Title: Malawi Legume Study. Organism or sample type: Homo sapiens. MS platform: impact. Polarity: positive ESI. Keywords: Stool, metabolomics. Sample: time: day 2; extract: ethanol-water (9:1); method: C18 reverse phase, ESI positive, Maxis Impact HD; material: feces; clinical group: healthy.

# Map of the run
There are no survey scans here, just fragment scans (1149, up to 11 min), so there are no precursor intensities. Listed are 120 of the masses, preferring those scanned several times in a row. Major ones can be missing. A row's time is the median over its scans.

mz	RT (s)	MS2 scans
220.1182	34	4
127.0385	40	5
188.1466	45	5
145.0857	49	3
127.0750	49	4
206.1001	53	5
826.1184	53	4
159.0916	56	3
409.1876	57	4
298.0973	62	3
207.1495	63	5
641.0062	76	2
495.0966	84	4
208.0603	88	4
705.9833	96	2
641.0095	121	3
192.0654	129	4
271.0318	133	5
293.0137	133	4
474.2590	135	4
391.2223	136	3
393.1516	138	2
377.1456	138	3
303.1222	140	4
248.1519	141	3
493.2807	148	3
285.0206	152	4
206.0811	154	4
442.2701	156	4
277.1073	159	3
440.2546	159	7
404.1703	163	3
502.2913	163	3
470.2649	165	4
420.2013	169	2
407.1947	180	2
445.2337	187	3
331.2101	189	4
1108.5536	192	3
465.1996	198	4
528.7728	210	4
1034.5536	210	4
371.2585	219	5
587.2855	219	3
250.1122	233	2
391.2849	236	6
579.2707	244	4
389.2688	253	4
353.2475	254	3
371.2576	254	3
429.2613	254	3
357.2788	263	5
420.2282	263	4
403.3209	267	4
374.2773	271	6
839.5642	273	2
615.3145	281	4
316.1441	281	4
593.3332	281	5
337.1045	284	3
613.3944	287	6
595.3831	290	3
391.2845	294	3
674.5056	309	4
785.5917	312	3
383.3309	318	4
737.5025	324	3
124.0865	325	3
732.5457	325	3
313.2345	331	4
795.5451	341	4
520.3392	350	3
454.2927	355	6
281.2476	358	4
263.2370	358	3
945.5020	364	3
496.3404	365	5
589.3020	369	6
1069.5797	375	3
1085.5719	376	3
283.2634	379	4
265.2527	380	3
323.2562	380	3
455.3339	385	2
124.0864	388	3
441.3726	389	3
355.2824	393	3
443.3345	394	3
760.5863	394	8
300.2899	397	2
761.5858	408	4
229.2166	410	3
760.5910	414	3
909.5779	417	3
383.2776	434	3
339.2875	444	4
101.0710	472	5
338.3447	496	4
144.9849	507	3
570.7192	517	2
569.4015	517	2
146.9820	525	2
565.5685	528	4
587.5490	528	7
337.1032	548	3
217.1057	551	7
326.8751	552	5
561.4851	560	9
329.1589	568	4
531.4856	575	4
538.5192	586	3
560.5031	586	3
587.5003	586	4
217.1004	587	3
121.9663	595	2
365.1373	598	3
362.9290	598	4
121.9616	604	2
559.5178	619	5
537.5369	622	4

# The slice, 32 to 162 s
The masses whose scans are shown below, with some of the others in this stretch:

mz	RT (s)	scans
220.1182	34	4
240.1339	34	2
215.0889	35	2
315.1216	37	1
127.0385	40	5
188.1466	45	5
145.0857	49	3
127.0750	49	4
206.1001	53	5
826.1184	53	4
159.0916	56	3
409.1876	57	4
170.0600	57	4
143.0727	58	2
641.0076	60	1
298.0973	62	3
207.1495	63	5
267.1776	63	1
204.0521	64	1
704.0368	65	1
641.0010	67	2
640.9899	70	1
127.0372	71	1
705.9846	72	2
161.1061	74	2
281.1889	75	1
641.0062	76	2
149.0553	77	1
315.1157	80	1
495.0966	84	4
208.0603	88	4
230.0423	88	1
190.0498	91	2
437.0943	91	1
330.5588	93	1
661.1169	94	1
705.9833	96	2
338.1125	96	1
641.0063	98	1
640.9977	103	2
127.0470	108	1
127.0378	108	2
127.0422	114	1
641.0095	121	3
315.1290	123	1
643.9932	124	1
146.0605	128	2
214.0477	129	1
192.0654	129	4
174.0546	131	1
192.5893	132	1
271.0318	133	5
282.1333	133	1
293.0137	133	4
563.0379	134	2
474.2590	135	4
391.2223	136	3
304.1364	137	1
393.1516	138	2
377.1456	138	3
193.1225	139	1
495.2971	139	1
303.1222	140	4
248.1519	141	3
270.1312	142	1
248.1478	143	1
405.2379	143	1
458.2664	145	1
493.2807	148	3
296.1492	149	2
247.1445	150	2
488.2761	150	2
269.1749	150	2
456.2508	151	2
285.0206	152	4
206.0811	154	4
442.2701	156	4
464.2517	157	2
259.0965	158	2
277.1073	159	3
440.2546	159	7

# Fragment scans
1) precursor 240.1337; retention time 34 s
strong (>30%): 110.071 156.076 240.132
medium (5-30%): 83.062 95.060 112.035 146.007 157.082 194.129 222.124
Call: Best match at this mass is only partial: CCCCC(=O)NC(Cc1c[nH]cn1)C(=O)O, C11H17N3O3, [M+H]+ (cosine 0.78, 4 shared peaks). Ranked ion formulas (unconfirmed): C11H18N3O3+ 0.89. Top candidate: [M+H]+ of C11H17N3O3. Under C11H18N3O3+: assigned product ions: 222.124 C11H16N3O2+, 194.129 C10H16N3O+, 156.076 C6H10N3O2+, 110.071 C5H8N3+, 95.060 C5H7N2+. Precursor loses H2O to 222.124, CH2O2 to 194.129.

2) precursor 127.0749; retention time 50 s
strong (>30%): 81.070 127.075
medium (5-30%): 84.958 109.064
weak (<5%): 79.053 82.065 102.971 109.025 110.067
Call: Fragment formulas: 109.064 C7H9O+, 81.070 C6H9+, 79.053 C6H7+. Likely formula C7H10O2 ([M+H]+, ion C7H11O2+).
Chance of each structure for C7H10O2 [M+H]+:
CC1CC(C)C(=O)C1=O: 30%
1-Cyclohexene-1-carboxylic acid, O=C(O)C1=CCCCC1: 11%
3,4-Dimethyl-1,2-cyclopentanedione, CC1CC(=O)C(=O)C1C: 5%
3-Methyl-1,2-cyclohexanedione, CC1CCCC(=O)C1=O: 5%
3,3-dimethylcyclopentane-1,2-dione, CC1(C)CCC(=O)C1=O: 3%
something else: 46%

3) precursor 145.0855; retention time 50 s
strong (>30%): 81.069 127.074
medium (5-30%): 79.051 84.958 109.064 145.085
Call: Fragments: 127.074 C7H11O2+, 81.069 C6H9+. Likely formula C7H12O3 ([M+H]+, ion C7H13O3+).

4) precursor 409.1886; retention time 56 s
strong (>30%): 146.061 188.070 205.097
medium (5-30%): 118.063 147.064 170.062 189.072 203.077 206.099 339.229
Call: Assigned product ions: 205.097 C11H13N2O2+, 203.077 C6H11N4O4+, 188.070 C11H10NO2+, 146.061 C9H8NO+. Best ion formula, uncertain: C22H25N4O4+.

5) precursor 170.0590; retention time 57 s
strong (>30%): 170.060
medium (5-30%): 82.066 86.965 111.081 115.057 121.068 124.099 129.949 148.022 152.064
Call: The ion is C11H8NO+. This scan alone may not settle the call.

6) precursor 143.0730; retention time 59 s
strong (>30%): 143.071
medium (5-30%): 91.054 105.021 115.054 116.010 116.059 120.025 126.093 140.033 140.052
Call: Fragments with one fitting formula: 115.054 C9H7+.

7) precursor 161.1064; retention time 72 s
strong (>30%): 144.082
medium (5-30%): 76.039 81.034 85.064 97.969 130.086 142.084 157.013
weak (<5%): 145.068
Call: Best ion formula, uncertain: C10H13N2+. This scan alone may not settle the call.
Chance of each structure for C10H12N2 [M+H]+:
Tryptamine, NCCc1c[nH]c2ccccc12: 37%
something else: 63%

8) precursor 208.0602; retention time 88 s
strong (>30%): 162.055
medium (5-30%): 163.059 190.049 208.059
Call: Fragment formulas: 190.049 C10H8NO3+, 162.055 C9H8NO2+. Likely formula C10H9NO4 ([M+H]+, ion C10H10NO4+).
Chance of each structure for C10H9NO4 [M+H]+:
2-(6-hydroxy-2-oxo-1,3-dihydroindol-3-yl)acetic acid, O=C(O)CC1C(=O)Nc2cc(O)ccc21: 8%
2-(7-hydroxy-2-oxo-1,3-dihydroindol-3-yl)acetic acid, O=C(O)CC1C(=O)Nc2c(O)cccc21: 7%
2-(5-hydroxy-2-oxo-1,3-dihydroindol-3-yl)acetic acid, O=C(O)CC1C(=O)Nc2ccc(O)cc21 (in silico): 5%
something else: 80%

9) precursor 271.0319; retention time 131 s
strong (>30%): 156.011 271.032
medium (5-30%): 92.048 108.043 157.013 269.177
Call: Fragments: 156.011 C6H6NO2S+, 92.048 C6H6N+. Neutral formula C9H10N4O2S2 ([M+H]+); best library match sulfamethizole, SMILES Cc1nnc(NS(=O)(=O)c2ccc(N)cc2)s1. Belongs to Benzene and substituted derivatives.

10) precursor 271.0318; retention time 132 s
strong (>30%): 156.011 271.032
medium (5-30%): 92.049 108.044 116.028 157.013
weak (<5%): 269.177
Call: Fragments: 156.011 C6H6NO2S+, 108.044 C6H6NO+, 92.049 C6H6N+. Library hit: sulfamethizole; C9H10N4O2S2; [M+H]+; S(=O)(=O)(Nc1nnc(C)s1)c1ccc(N)cc1. Compound class: Benzenoids > Benzene and substituted derivatives.

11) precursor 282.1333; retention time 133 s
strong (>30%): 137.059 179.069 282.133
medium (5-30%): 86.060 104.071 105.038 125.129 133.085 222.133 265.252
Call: Fragment formulas: 179.069 C10H11O3+, 137.059 C8H9O2+, 104.071 C4H10NO2+, 86.060 C4H8NO+. Likely formula C14H19NO5 ([M+H]+, ion C14H20NO5+).
Chance of each structure for C14H19NO5 [M+H]+:
COc1cc(CCC(=O)NCCCC(=O)O)ccc1O: 22%
methyl 2-[3-(2,4-dihydroxyphenyl)butanoylamino]propanoate, COC(=O)C(C)NC(=O)CC(C)c1ccc(O)cc1O: 4%
COc1cc(CNC(=O)CCCCC(=O)O)ccc1O (in silico): 3%
something else: 71%

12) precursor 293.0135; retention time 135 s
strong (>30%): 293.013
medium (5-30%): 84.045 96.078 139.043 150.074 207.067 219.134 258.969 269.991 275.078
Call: Appears at about the same time as scan 9, and the two masses fit one molecule, C9H10N4O2S2, as [M+H]+ there and [M+Na]+ here. The ion is then C9H10N4NaO2S2+.

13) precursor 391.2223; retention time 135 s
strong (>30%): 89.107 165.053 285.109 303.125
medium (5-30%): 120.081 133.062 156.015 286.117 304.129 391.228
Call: Fragments with one fitting formula: 120.081 C8H10N+, 89.107 C4H13N2+.

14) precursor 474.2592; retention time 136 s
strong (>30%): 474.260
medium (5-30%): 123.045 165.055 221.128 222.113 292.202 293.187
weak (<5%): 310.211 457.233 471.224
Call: Assigned product ions: 222.113 C12H16NO3+, 165.055 C9H9O3+. Likely formula C25H35N3O6 ([M+H]+, ion C25H36N3O6+).
Chance of each structure for C25H35N3O6 [M+H]+:
Di-dihydrocaffeoyl spermidine, O=C(CCc1ccc(O)c(O)c1)NCCCCNCCCNC(=O)CCc1ccc(O)c(O)c1: 21%
NCCCCN(CCCNC(=O)CCc1ccc(O)c(O)c1)C(=O)CCc1ccc(O)c(O)c1: 8%
NCCCN(CCCCNC(=O)CCc1ccc(O)c(O)c1)C(=O)CCc1ccc(O)c(O)c1: 6%
something else: 65%

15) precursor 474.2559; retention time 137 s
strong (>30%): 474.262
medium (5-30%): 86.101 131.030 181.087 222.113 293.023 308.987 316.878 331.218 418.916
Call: Unknown.

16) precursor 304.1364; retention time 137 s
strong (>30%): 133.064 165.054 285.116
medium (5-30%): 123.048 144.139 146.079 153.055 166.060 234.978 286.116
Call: Ranked ion formulas (unconfirmed): C17H19FNO3+ 0.13.

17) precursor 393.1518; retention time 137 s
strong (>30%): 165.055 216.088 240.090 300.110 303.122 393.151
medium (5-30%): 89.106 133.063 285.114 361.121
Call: Fragment formulas: 300.110 C14H14N5O3+, 165.055 C9H9O3+. Best ion formula, uncertain: C16H21N6O6+.
Chance of each structure for C16H20N6O6 [M+H]+:
COC(=O)NC(C(=O)OC)C(O)Cc1c(C)nc2n(C)c3nc[nH]c3c(=O)n12: 32%
something else: 68%

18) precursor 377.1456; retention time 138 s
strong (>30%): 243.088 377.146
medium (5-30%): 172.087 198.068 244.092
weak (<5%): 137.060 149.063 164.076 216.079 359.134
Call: Fragment formulas: 359.134 C17H19N4O5+, 172.087 C10H10N3+, 137.060 C8H9O2+. Likely Riboflavin, Cc1cc2nc3c(=O)[nH]c(=O)nc-3n(CC(O)C(O)C(O)CO)c2cc1C (C17H20N4O6, [M+H]+). Class: Pteridines and derivatives.
Chance of each structure for C17H20N4O6 [M+H]+:
Riboflavin, Cc1cc2nc3c(=O)[nH]c(=O)nc-3n(CC(O)C(O)C(O)CO)c2cc1C: 90%
something else: 10%

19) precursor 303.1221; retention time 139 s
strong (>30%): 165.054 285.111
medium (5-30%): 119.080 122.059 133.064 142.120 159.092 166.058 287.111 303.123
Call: Fragment formulas: 285.111 C17H17O4+, 165.054 C9H9O3+, 133.064 C9H9O+. Likely formula C17H18O5 ([M+H]+, ion C17H19O5+).

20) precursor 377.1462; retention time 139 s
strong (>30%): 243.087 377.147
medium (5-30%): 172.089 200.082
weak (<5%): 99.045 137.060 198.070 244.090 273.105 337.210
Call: Peaks explained: 200.082 C11H10N3O+, 99.045 C5H7O2+. Likely Riboflavin, Cc1cc2nc3c(=O)[nH]c(=O)nc-3n(CC(O)C(O)C(O)CO)c2cc1C (C17H20N4O6, [M+H]+). Class: Pteridines and derivatives.
Chance of each structure for C17H20N4O6 [M+H]+:
Riboflavin, Cc1cc2nc3c(=O)[nH]c(=O)nc-3n(CC(O)C(O)C(O)CO)c2cc1C: 80%
Cc1cc2nc3[nH]c(=O)n(CC(O)C(O)C(O)CO)c(=O)c3nc2cc1C: 9%
Cc1ccc2c(nc3c(=O)[nH]c(=O)nc-3n2CC(O)C(O)C(O)CO)c1C: 5%
something else: 6%

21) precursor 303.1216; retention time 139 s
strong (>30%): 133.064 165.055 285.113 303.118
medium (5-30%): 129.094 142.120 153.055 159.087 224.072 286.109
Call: Fragment formulas: 165.055 C9H9O3+, 133.064 C9H9O+. Best ion formula, uncertain: C17H19O5+.

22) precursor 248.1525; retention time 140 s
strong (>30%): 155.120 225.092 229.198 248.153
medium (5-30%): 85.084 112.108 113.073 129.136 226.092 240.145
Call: No confident match or formula.

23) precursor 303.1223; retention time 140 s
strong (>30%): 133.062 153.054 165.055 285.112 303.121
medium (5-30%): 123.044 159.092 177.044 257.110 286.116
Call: Fragment formulas: 285.112 C17H17O4+, 165.055 C9H9O3+, 153.054 C8H9O3+, 123.044 C7H7O2+. Likely formula C17H18O5 ([M+H]+, ion C17H19O5+).

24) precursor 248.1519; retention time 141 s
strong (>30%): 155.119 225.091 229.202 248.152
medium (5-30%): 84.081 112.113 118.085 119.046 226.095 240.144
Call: Fragments with one fitting formula: 112.113 C7H14N+, 84.081 C5H10N+.

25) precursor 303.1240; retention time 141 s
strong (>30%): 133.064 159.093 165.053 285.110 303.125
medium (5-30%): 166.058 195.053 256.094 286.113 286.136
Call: Fragments: 285.110 C17H17O4+, 133.064 C9H9O+. Best ion formula, uncertain: C17H19O5+. Much of the strong signal is not assigned to this ion.

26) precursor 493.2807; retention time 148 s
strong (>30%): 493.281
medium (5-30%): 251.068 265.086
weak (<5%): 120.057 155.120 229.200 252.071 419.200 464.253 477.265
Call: [M+H]+ of C28H36N4O4; a weak lead is O=C1C2c3cc(ccc3OC2c2ccc(O)cc2)C2CC(O)=NCCCN1CCCCNCCCN2 or something close to it. This scan alone may not settle the call.
Chance of each structure for C28H36N4O4 [M+H]+:
O=C1C2c3cc(ccc3OC2c2ccc(O)cc2)C2CC(O)=NCCCN1CCCCNCCCN2: 38%
O=C1CC2NCCCNCCCCN(CCCN1)C(=O)C1c3c(cccc32)OC1c1ccc(O)cc1: 11%
O=C1CC2NCCCNCCCCN(CCCN1)C(=O)C=Cc1ccc(O)c(c1)Oc1ccc2cc1: 5%
something else: 46%

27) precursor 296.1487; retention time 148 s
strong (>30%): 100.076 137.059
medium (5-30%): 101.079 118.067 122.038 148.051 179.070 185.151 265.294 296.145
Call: Assigned product ions: 179.070 C10H11O3+, 137.059 C8H9O2+, 100.076 C5H10NO+. Likely formula C15H21NO5 ([M+H]+, ion C15H22NO5+).

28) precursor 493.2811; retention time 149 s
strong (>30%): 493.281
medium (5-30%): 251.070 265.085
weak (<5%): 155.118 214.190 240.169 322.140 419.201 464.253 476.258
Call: Peaks explained: 251.070 C16H11O3+, 155.118 C8H15N2O+. Likely formula C28H36N4O4 ([M+H]+, ion C28H37N4O4+).
Chance of each structure for C28H36N4O4 [M+H]+:
O=C1C2c3cc(ccc3OC2c2ccc(O)cc2)C2CC(O)=NCCCN1CCCCNCCCN2: 27%
O=C1CC2NCCCNCCCCN(CCCN1)C(=O)C=Cc1ccc(O)c(c1)Oc1ccc2cc1: 15%
O=C1CC2NCCCNCCCCN(CCCN1)C(=O)C1c3c(cccc32)OC1c1ccc(O)cc1: 14%
something else: 44%

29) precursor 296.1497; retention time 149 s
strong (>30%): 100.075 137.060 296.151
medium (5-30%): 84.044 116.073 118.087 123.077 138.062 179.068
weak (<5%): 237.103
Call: Best ion formula, uncertain: C15H22NO5+. This scan alone may not settle the call.

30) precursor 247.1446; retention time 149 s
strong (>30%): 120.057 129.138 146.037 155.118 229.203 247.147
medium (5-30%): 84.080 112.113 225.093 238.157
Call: Fragments with one fitting formula: 129.138 C7H17N2+, 112.113 C7H14N+, 84.080 C5H10N+.

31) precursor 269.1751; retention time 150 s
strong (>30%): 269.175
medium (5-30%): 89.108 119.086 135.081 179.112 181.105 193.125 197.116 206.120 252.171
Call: Assigned ions: 197.116 C11H17O3+, 135.081 C9H11O+, 119.086 C9H11+. The ion is C15H25O4+.

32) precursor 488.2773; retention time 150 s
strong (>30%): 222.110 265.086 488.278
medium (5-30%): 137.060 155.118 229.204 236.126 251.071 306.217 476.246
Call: Likely formula C26H37N3O6 ([M+H]+, ion C26H38N3O6+). Class: Phenols. This scan alone may not settle the call.

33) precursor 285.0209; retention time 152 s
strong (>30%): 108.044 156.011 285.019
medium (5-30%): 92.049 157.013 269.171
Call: Fragments: 156.011 C6H6NO2S+, 108.044 C6H6NO+, 92.049 C6H6N+. Likely formula C10H9ClN4O2S ([M+H]+, ion C10H10ClN4O2S+). Class: Benzene and substituted derivatives.
Chance of each structure for C10H9ClN4O2S [M+H]+:
Sulfaclozine, Nc1ccc(S(=O)(=O)Nc2cncc(Cl)n2)cc1: 9%
Sulfachloropyridazine, Nc1ccc(S(=O)(=O)Nc2ccc(Cl)nn2)cc1: 6%
something else: 85%

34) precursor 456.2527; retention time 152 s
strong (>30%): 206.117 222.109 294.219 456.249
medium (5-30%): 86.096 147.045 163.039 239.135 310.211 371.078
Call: Likely formula C25H33N3O5 ([M+H]+, ion C25H34N3O5+). This scan alone may not settle the call.
Chance of each structure for C25H33N3O5 [M+H]+:
O=C(C=Cc1ccc(O)c(O)c1)NCCCCNCCCNC(=O)CCc1ccc(O)cc1 (in silico): 8%
O=C(C=Cc1ccc(O)cc1)NCCCCNCCCNC(=O)CCc1ccc(O)c(O)c1 (in silico): 7%
NCCCNCCCCN(C(=O)C=Cc1ccc(O)cc1)C(=O)CCc1ccc(O)c(O)c1: 3%
something else: 82%

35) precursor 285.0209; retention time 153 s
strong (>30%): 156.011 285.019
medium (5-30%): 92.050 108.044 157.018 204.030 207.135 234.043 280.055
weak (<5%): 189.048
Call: [M+H]+ of C10H9ClN4O2S; best candidate, uncertain: Sulfaclozine, Nc1ccc(S(=O)(=O)Nc2cncc(Cl)n2)cc1. Class: Benzene and substituted derivatives. This scan alone may not settle the call.
Chance of each structure for C10H9ClN4O2S [M+H]+:
Sulfaclozine, Nc1ccc(S(=O)(=O)Nc2cncc(Cl)n2)cc1: 54%
Sulfachloropyridazine, Nc1ccc(S(=O)(=O)Nc2ccc(Cl)nn2)cc1: 32%
sulfachlorpyrazine, Nc1ccc(S(=O)(=O)Nc2cnc(Cl)cn2)cc1: 3%
something else: 11%

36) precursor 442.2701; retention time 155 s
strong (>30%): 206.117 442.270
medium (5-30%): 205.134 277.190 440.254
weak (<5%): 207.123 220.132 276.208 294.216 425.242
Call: Assigned ions: 277.190 C16H25N2O2+, 206.117 C12H16NO2+. Likely formula C25H35N3O4 ([M+H]+, ion C25H36N3O4+). Class: Phenols.
Chance of each structure for C25H35N3O4 [M+H]+:
NCCCCN(CCCNC(=O)CCc1ccc(O)cc1)C(=O)CCc1ccc(O)cc1 (in silico): 11%
O=C(CCc1ccc(O)cc1)NCCCCNCCCNC(=O)CCc1ccc(O)cc1 (in silico): 5%
something else: 84%

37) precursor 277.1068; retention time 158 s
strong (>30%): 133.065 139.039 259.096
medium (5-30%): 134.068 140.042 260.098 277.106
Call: Fragments: 259.096 C15H15O4+, 139.039 C7H7O3+, 133.065 C9H9O+. [M+H]+ of C15H16O5; best candidate, uncertain: Oc1cccc(CC(O)Cc2c(O)cc(O)cc2O)c1. Class: Linear 1,3-diarylpropanoids.
Chance of each structure for C15H16O5 [M+H]+:
Oc1cccc(CC(O)Cc2c(O)cc(O)cc2O)c1: 68%
OC1=CCC(C2Oc3cc(O)cc(O)c3CC2O)C=C1: 8%
something else: 24%

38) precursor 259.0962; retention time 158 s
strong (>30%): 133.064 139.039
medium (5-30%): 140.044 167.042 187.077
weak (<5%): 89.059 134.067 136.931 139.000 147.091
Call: Appears at about the same time as scan 37, and the two masses fit one molecule, C15H16O5, as [M+H]+ there and [M+H-H2O]+ here. That would make the ion C15H15O4+.
Chance of each structure for C15H14O4 [M+H]+:
Apigeniflavan, Oc1ccc(C2CCc3c(O)cc(O)cc3O2)cc1: 22%
3-(3-hydroxyphenyl)-3,4-dihydro-2H-chromene-5,7-diol, Oc1cccc(C2COc3cc(O)cc(O)c3C2)c1: 3%
something else: 75%

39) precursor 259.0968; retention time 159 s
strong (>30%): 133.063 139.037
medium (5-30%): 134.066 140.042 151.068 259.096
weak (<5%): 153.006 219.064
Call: Comes out with scan 37, and the two masses fit one molecule, C15H16O5, as [M+H]+ there and [M+H-H2O]+ here. The ion is then C15H15O4+.

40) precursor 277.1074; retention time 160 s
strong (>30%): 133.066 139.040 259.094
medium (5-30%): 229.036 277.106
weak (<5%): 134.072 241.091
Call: Likely formula C15H16O5 ([M+H]+, ion C15H17O5+). This scan alone may not settle the call.

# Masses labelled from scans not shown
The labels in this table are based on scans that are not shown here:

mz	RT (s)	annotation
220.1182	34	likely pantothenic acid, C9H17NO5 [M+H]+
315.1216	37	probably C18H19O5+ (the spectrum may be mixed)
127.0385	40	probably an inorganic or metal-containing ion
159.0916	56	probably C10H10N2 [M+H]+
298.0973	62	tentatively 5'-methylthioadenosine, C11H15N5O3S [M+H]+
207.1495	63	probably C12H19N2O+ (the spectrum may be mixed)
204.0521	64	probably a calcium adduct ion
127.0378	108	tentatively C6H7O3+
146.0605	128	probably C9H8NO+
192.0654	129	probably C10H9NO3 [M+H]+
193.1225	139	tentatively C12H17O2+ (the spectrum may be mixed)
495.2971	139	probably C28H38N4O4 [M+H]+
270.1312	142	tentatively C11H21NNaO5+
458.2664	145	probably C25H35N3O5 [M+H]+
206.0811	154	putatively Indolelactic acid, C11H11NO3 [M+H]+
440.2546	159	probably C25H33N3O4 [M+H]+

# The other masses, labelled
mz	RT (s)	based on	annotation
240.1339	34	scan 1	unassigned
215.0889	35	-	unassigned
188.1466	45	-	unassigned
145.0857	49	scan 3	probably C7H12O3 [M+H]+
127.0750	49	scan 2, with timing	probably [M+H-H2O]+ of the molecule that gives 145.0857 (C7H12O3)
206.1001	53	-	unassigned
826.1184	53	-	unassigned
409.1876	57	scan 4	tentatively C22H25N4O4+
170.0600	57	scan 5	probably C11H8NO+
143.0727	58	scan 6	unassigned
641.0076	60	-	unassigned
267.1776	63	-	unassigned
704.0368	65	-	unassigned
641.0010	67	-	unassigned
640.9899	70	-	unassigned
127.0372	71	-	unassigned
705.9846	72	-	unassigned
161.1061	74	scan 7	tentatively C10H13N2+
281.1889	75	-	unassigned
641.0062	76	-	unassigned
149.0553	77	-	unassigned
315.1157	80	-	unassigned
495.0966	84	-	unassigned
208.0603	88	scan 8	probably C10H9NO4 [M+H]+
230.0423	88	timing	probably [M+Na]+ of the molecule that gives 208.0603 (C10H9NO4)
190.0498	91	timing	probably [M+H-H2O]+ of the molecule that gives 208.0603 (C10H9NO4)
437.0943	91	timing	probably [2M+Na]+ of the molecule that gives 208.0603 (C10H9NO4)
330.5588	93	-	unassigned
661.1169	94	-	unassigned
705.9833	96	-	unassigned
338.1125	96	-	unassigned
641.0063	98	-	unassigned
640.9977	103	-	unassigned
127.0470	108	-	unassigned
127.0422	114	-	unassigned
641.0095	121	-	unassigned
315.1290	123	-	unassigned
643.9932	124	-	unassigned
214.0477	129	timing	probably [M+Na]+ of the molecule that gives 192.0654 (C10H9NO3)
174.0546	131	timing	probably [M+H-H2O]+ of the molecule that gives 192.0654 (C10H9NO3)
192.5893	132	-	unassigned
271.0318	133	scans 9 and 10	putatively sulfamethizole, C9H10N4O2S2 [M+H]+, often an added standard
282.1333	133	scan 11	probably C14H19NO5 [M+H]+
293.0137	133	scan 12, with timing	probably [M+Na]+ of the molecule that gives 271.0318 (putatively sulfamethizole), often an added standard
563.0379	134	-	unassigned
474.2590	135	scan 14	probably C25H35N3O6 [M+H]+
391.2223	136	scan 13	unassigned
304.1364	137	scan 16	unassigned
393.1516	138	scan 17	tentatively C16H21N6O6+
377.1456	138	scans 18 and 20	likely Riboflavin, C17H20N4O6 [M+H]+
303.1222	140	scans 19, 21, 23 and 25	probably C17H18O5 [M+H]+
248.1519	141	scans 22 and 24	unassigned
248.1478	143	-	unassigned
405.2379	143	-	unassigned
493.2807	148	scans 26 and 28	tentatively O=C1C2c3cc(ccc3OC2c2ccc(O)cc2)C2CC(O)=NCCCN1CCCCNCCCN2 or an isomer, C28H36N4O4 [M+H]+
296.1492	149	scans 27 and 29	probably C15H21NO5 [M+H]+
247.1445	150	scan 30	unassigned
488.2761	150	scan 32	probably C26H37N3O6 [M+H]+
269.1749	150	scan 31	probably C15H25O4+
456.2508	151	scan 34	probably C25H33N3O5 [M+H]+
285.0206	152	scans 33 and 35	tentatively Sulfaclozine, C10H9ClN4O2S [M+H]+, often an added standard
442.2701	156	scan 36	probably C25H35N3O4 [M+H]+
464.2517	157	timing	probably [M+Na]+ of the molecule that gives 442.2701 (C25H35N3O4)
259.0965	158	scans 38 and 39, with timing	probably [M+H-H2O]+ of the molecule that gives 277.1073 (tentatively Oc1cccc(CC(O)Cc2c(O)cc(O)cc2O)c1)
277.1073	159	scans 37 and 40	tentatively Oc1cccc(CC(O)Cc2c(O)cc(O)cc2O)c1, C15H16O5 [M+H]+

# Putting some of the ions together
- At 49 s, 2 masses probably come from one molecule, C7H12O3: 145.0857 [M+H]+ and 127.0750 [M+H-H2O]+.
- At 88 s, 4 masses probably come from one molecule, C10H9NO4: 208.0603 [M+H]+, 230.0423 [M+Na]+, 190.0498 [M+H-H2O]+ and 437.0943 [2M+Na]+.
- At 129 s, 3 masses probably come from one molecule, C10H9NO3: 192.0654 [M+H]+, 214.0477 [M+Na]+ and 174.0546 [M+H-H2O]+.
- At 133 s, 2 masses probably come from one molecule, putatively sulfamethizole (C9H10N4O2S2), often an added standard: 271.0318 [M+H]+ and 293.0137 [M+Na]+.
- At 156 s, 2 masses probably come from one molecule, C25H35N3O4: 442.2701 [M+H]+ and 464.2517 [M+Na]+.
- At 159 s, 2 masses probably come from one molecule, tentatively Oc1cccc(CC(O)Cc2c(O)cc(O)cc2O)c1 (C15H16O5): 277.1073 [M+H]+ and 259.0965 [M+H-H2O]+.